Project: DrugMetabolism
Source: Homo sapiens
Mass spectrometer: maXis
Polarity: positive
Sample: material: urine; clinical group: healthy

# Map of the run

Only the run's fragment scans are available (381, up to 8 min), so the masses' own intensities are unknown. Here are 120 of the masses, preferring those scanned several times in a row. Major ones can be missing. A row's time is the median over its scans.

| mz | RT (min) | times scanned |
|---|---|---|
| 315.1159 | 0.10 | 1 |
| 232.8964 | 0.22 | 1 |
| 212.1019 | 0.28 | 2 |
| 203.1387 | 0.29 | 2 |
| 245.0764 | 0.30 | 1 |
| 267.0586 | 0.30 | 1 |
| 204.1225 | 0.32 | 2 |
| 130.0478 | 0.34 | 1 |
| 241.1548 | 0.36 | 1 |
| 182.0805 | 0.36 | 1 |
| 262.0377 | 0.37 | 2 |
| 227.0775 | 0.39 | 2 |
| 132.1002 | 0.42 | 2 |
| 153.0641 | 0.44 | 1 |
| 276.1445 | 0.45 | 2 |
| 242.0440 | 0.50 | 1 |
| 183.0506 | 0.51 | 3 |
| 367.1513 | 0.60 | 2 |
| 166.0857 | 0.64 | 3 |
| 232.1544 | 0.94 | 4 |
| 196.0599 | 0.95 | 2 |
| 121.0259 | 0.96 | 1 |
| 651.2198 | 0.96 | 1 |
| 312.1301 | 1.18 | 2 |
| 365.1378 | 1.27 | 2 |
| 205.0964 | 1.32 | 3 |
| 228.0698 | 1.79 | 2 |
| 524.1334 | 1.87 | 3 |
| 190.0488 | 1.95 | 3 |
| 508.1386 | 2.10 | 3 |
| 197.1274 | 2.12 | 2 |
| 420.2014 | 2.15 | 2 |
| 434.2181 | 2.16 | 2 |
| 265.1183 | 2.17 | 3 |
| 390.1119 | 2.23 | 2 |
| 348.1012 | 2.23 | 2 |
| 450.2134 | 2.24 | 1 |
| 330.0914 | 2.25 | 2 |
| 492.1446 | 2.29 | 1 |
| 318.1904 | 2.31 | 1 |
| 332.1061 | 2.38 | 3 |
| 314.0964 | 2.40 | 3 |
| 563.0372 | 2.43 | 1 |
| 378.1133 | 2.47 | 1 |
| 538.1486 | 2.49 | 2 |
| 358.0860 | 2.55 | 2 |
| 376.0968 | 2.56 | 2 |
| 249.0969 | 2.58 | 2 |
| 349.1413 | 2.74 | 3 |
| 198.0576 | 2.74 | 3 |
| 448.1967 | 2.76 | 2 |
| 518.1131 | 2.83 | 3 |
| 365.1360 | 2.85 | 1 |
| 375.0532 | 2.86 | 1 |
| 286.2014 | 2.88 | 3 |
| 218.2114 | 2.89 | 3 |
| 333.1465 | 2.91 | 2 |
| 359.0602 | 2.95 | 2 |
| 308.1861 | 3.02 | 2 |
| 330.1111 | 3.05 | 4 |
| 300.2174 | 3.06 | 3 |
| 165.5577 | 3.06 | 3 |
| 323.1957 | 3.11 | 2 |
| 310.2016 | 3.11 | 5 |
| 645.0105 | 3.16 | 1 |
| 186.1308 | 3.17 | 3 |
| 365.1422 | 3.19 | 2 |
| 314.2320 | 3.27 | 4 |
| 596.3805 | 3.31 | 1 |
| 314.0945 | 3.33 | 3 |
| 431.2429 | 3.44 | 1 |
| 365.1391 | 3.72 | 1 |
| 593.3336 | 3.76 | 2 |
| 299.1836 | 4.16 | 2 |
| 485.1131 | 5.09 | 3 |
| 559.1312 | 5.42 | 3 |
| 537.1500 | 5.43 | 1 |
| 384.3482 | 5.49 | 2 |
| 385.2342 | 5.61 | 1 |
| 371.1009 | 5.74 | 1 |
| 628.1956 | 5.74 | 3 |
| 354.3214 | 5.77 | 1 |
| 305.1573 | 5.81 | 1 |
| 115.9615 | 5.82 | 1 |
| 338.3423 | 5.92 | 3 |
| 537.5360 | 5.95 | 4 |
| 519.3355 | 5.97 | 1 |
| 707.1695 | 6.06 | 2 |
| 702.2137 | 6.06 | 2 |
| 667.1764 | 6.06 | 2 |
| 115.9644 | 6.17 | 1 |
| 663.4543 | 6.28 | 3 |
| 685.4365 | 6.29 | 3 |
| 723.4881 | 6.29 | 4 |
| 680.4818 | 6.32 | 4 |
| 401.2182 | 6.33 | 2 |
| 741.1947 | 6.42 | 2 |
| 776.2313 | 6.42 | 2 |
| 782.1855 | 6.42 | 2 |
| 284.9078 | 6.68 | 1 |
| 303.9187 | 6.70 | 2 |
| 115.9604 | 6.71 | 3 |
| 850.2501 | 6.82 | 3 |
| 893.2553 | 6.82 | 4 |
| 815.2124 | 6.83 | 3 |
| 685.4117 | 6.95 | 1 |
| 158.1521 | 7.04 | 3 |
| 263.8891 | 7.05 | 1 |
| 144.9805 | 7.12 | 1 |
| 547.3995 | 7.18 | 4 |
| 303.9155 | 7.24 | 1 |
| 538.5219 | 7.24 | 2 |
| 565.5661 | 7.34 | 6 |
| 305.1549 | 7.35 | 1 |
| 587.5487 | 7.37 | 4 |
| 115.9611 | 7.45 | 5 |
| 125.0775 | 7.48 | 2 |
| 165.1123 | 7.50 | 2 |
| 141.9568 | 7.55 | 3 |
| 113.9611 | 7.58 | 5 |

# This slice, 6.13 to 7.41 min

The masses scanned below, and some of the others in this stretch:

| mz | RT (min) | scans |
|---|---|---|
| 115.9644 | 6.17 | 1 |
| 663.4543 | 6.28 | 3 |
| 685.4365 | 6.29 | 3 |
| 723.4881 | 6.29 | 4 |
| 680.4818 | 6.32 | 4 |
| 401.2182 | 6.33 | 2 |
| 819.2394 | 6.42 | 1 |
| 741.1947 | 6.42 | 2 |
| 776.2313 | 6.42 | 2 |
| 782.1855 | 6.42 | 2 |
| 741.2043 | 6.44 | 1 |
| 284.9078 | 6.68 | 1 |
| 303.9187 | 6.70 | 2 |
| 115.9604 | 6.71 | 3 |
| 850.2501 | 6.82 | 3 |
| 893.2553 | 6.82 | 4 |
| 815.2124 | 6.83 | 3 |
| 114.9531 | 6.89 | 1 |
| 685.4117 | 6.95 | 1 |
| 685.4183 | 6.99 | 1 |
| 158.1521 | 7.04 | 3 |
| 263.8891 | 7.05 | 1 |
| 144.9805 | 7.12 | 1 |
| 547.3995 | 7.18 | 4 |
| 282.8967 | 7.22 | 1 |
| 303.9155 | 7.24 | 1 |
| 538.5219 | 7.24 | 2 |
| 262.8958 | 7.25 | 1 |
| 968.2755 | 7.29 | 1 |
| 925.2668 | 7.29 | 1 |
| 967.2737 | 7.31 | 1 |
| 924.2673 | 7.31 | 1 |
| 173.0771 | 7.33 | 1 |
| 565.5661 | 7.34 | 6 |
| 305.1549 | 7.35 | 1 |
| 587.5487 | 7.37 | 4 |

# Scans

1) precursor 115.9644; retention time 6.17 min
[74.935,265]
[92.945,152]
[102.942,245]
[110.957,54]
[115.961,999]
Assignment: Likely inorganic or metal-containing ion.

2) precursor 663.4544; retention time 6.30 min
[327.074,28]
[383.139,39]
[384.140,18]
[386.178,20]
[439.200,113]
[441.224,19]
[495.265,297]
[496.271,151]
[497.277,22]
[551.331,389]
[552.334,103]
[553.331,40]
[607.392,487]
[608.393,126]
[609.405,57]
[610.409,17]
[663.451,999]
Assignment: Tris(2,4-di-tert-butylphenyl)phosphate, C42H63O4P, [M+H]+, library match (level 2). SMILES CC(C)(C)c1ccc(OP(=O)(Oc2ccc(C(C)(C)C)cc2C(C)(C)C)Oc2ccc(C(C)(C)C)cc2C(C)(C)C)c(C(C)(C)C)c1. Compound class: Organic acids and derivatives / Organic phosphoric acids and derivatives.
Assigned peaks:
- 327.074 C18H16O4P+
- 383.139 C22H24O4P+
- 439.200 C26H32O4P+
- 495.265 C30H40O4P+
- 497.277 C30H42O4P+
- 551.331 C34H48O4P+
- 607.392 C38H56O4P+ (C4H8 lost)
- 663.451 precursor

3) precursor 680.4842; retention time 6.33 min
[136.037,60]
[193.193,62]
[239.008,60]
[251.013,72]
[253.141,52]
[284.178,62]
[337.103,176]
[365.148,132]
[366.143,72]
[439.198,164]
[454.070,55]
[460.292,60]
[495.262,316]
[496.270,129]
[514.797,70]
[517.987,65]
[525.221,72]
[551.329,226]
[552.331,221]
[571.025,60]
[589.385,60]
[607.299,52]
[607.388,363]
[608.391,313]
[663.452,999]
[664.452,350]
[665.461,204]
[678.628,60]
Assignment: Appears at about the same time as scan 2, and the two masses fit one molecule, C42H63O4P, as [M+H]+ there and [M+NH4]+ here. That would make the ion C42H67NO4P+.
Assigned peaks:
- 193.193 C14H25+
- 439.198 C26H32O4P+
- 460.292 C27H43NO3P+
- 495.262 C30H40O4P+
- 551.329 C34H48O4P+
- 607.388 C38H56O4P+ (C4H11N lost)
- 663.452 C42H64O4P+ (NH3 lost)
- 664.452 C41H63NO4P+ (CH4 lost)

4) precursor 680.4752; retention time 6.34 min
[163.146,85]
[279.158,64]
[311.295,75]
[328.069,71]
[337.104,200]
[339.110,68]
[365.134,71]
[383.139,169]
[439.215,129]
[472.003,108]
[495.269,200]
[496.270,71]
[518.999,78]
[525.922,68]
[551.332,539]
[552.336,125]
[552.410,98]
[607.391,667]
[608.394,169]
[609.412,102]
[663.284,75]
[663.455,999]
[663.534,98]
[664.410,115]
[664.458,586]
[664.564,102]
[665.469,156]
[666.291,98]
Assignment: Comes out with scan 2, and together they fit one molecule, C42H63O4P, as [M+H]+ there and [M+NH4]+ here. Likely Tris(2,4-di-tert-butylphenyl)phosphate, CC(C)(C)c1ccc(OP(=O)(Oc2ccc(C(C)(C)C)cc2C(C)(C)C)Oc2ccc(C(C)(C)C)cc2C(C)(C)C)c(C(C)(C)C)c1 (C42H63O4P, [M+NH4]+). A better scan would help confirm this.
Assigned peaks:
- 163.146 C12H19+
- 328.069 C17H15NO4P+
- 339.110 C20H20O3P+
- 383.139 C22H24O4P+
- 495.269 C30H40O4P+
- 551.332 C34H48O4P+
- 552.410 C32H59NO4P+
- 607.391 C38H56O4P+ (C4H11N lost)
- 663.455 C42H64O4P+ (NH3 lost)
Possible structures for C42H63O4P [M+NH4]+ (probability):
- Tris(2,4-di-tert-butylphenyl)phosphate, CC(C)(C)c1ccc(OP(=O)(Oc2ccc(C(C)(C)C)cc2C(C)(C)C)Oc2ccc(C(C)(C)C)cc2C(C)(C)C)c(C(C)(C)C)c1: 0.72
- other: 0.28

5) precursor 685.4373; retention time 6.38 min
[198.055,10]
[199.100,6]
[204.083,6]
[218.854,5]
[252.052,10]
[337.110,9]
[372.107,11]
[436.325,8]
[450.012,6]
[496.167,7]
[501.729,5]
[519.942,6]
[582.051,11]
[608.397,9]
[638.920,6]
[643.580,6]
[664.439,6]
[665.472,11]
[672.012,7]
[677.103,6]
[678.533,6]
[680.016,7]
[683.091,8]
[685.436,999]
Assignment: Comes out with scan 2, and the two masses fit one molecule, C42H63O4P, as [M+H]+ there and [M+Na]+ here. The ion is then C42H63NaO4P+.

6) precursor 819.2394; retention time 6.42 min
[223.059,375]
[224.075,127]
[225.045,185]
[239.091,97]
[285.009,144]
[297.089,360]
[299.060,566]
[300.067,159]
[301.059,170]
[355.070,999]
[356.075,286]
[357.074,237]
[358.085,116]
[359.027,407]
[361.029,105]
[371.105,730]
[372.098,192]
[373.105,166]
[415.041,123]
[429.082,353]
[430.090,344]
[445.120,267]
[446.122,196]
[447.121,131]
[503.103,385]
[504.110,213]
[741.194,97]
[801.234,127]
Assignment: Likely siloxane background ion. A better scan would help confirm this.

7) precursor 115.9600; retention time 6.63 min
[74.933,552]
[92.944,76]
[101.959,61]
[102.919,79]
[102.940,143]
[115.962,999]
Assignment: Likely inorganic or metal-containing ion.

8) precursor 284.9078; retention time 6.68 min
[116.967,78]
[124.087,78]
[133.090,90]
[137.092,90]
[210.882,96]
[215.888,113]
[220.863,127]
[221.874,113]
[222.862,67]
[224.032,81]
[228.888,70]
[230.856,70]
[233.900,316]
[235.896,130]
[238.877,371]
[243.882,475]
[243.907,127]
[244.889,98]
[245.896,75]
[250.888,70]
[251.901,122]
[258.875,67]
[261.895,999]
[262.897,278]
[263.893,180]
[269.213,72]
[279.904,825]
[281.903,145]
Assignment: Likely inorganic or metal-containing ion.

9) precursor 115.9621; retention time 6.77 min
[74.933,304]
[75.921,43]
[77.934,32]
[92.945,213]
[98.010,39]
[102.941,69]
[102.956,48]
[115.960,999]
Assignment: Likely inorganic or metal-containing ion. A better scan would help confirm this.

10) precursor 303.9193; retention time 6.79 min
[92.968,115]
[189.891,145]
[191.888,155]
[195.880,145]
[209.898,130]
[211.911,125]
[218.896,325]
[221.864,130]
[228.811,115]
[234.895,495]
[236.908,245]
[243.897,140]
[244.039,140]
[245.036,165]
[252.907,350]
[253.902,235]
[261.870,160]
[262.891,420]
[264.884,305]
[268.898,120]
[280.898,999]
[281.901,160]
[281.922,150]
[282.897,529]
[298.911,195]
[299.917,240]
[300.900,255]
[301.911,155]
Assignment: Mass differences fit C3H6 to 261.870, C2H4O2 to 243.897.

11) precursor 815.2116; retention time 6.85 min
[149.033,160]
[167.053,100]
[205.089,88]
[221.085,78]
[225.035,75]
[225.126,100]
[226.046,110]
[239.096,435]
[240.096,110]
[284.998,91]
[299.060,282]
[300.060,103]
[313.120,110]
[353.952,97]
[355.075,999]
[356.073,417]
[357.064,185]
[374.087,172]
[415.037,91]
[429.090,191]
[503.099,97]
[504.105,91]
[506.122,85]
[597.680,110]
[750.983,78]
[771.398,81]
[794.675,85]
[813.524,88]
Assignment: Likely siloxane background ion. A better scan would help confirm this.

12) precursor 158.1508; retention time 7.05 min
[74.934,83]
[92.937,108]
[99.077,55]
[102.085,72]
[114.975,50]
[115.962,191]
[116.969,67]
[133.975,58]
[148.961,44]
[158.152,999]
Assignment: Likely inorganic or metal-containing ion. A better scan would help confirm this.

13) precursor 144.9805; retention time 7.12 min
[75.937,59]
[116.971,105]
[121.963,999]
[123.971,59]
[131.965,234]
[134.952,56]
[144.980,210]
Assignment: Ion formula probably C2H7ClO3P+. A better scan would help confirm this. Much of the strong signal is not assigned to this ion.

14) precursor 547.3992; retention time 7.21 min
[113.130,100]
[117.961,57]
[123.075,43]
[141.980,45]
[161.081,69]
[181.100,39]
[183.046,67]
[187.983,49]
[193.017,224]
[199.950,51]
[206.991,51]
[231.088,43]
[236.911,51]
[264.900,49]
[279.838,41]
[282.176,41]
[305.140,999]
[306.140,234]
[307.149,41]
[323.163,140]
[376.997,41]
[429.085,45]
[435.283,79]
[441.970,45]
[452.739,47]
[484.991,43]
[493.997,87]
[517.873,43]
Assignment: Ion C33H55O6+, likely [M+H]+ of C33H54O6; structure open. Likely class: Benzene and substituted derivatives.
Assigned peaks:
- 161.081 C7H13O4+
- 231.088 C10H15O6+
- 305.140 C17H21O5+

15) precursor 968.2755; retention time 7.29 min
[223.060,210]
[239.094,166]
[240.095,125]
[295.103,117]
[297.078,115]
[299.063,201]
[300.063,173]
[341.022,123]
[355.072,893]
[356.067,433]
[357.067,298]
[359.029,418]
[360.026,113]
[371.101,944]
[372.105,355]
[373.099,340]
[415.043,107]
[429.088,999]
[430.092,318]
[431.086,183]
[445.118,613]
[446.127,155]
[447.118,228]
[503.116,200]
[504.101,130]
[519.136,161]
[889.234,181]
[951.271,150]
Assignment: Likely siloxane background ion.

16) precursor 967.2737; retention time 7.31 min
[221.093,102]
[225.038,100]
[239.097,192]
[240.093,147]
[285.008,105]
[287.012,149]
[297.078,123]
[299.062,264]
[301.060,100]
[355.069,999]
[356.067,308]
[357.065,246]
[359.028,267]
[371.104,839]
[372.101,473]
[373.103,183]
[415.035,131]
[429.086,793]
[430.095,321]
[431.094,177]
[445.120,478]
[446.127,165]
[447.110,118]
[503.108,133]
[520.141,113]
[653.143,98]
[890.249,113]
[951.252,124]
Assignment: Likely siloxane background ion.

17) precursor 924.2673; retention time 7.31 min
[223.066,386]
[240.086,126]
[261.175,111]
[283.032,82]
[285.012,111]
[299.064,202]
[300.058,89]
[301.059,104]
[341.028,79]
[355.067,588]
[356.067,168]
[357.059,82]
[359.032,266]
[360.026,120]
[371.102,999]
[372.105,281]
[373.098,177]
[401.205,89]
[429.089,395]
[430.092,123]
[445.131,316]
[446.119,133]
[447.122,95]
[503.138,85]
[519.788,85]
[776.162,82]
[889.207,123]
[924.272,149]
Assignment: Likely siloxane background ion. A better scan would help confirm this.

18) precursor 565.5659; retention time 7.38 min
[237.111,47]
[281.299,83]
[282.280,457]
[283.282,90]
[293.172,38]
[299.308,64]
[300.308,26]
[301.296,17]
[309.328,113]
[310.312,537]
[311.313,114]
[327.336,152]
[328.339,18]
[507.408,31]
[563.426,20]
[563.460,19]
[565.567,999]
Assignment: Likely N-[2-(hexadecanoylamino)ethyl]octadecanamide, CCCCCCCCCCCCCCCCCC(=O)NCCNC(=O)CCCCCCCCCCCCCCC or a close isomer (C36H72N2O2, [M+H]+). Likely class: Fatty Acyls. A better scan would help confirm this.
Assigned peaks:
- 282.280 C18H36NO+
- 309.328 C20H41N2+
- 310.312 C20H40NO+
- 327.336 C20H43N2O+
- 565.567 precursor

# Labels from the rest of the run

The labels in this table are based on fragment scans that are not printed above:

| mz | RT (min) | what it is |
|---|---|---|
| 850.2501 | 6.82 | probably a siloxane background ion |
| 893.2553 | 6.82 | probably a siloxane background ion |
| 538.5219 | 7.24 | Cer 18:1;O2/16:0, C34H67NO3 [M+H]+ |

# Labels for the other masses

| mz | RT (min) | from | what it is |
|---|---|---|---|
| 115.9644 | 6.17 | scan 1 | probably an inorganic or metal-containing ion |
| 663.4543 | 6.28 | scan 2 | putatively Tris(2,4-di-tert-butylphenyl)phosphate, C42H63O4P [M+H]+, usually a lab contaminant |
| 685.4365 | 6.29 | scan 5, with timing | probably [M+Na]+ of the molecule that gives 663.4543 (putatively Tris(2,4-di-tert-butylphenyl)phosphate), usually a lab contaminant |
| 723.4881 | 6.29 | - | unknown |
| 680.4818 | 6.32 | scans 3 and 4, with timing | probably [M+NH4]+ of the molecule that gives 663.4543 (putatively Tris(2,4-di-tert-butylphenyl)phosphate), usually a lab contaminant |
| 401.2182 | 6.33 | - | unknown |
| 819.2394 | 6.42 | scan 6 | probably a siloxane background ion |
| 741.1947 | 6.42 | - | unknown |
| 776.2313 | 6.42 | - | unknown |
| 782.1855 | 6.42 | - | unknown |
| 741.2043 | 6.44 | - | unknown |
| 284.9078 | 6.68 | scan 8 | probably an inorganic or metal-containing ion |
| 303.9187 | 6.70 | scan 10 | unknown |
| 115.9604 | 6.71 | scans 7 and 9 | probably an inorganic or metal-containing ion |
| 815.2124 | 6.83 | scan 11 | probably a siloxane background ion |
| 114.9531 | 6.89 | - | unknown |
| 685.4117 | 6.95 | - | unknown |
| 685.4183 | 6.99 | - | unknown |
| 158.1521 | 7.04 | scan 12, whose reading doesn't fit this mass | unknown |
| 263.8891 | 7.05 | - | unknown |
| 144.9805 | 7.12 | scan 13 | tentatively C2H7ClO3P+ (the spectrum may be mixed) |
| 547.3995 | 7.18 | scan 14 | probably C33H54O6 [M+H]+ |
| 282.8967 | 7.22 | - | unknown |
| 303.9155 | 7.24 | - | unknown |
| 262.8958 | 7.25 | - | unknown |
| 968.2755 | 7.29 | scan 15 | probably a siloxane background ion |
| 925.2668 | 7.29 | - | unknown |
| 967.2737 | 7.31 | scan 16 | probably a siloxane background ion |
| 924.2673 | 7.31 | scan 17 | probably a siloxane background ion |
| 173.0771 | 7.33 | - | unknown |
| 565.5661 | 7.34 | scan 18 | likely N-[2-(hexadecanoylamino)ethyl]octadecanamide or an isomer, C36H72N2O2 [M+H]+, usually a lab contaminant |
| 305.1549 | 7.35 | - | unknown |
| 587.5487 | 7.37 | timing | probably [M+Na]+ of the molecule that gives 565.5661 (likely N-[2-(hexadecanoylamino)ethyl]octadecanamide or an isomer), usually a lab contaminant |

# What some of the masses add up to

- At 6.28 min, 3 masses probably come from one molecule, putatively Tris(2,4-di-tert-butylphenyl)phosphate (C42H63O4P), usually a lab contaminant: 663.4543 [M+H]+, 685.4365 [M+Na]+ and 680.4818 [M+NH4]+.
- At 7.34 min, 2 masses probably come from one molecule, likely N-[2-(hexadecanoylamino)ethyl]octadecanamide or an isomer (C36H72N2O2), usually a lab contaminant: 565.5661 [M+H]+ and 587.5487 [M+Na]+.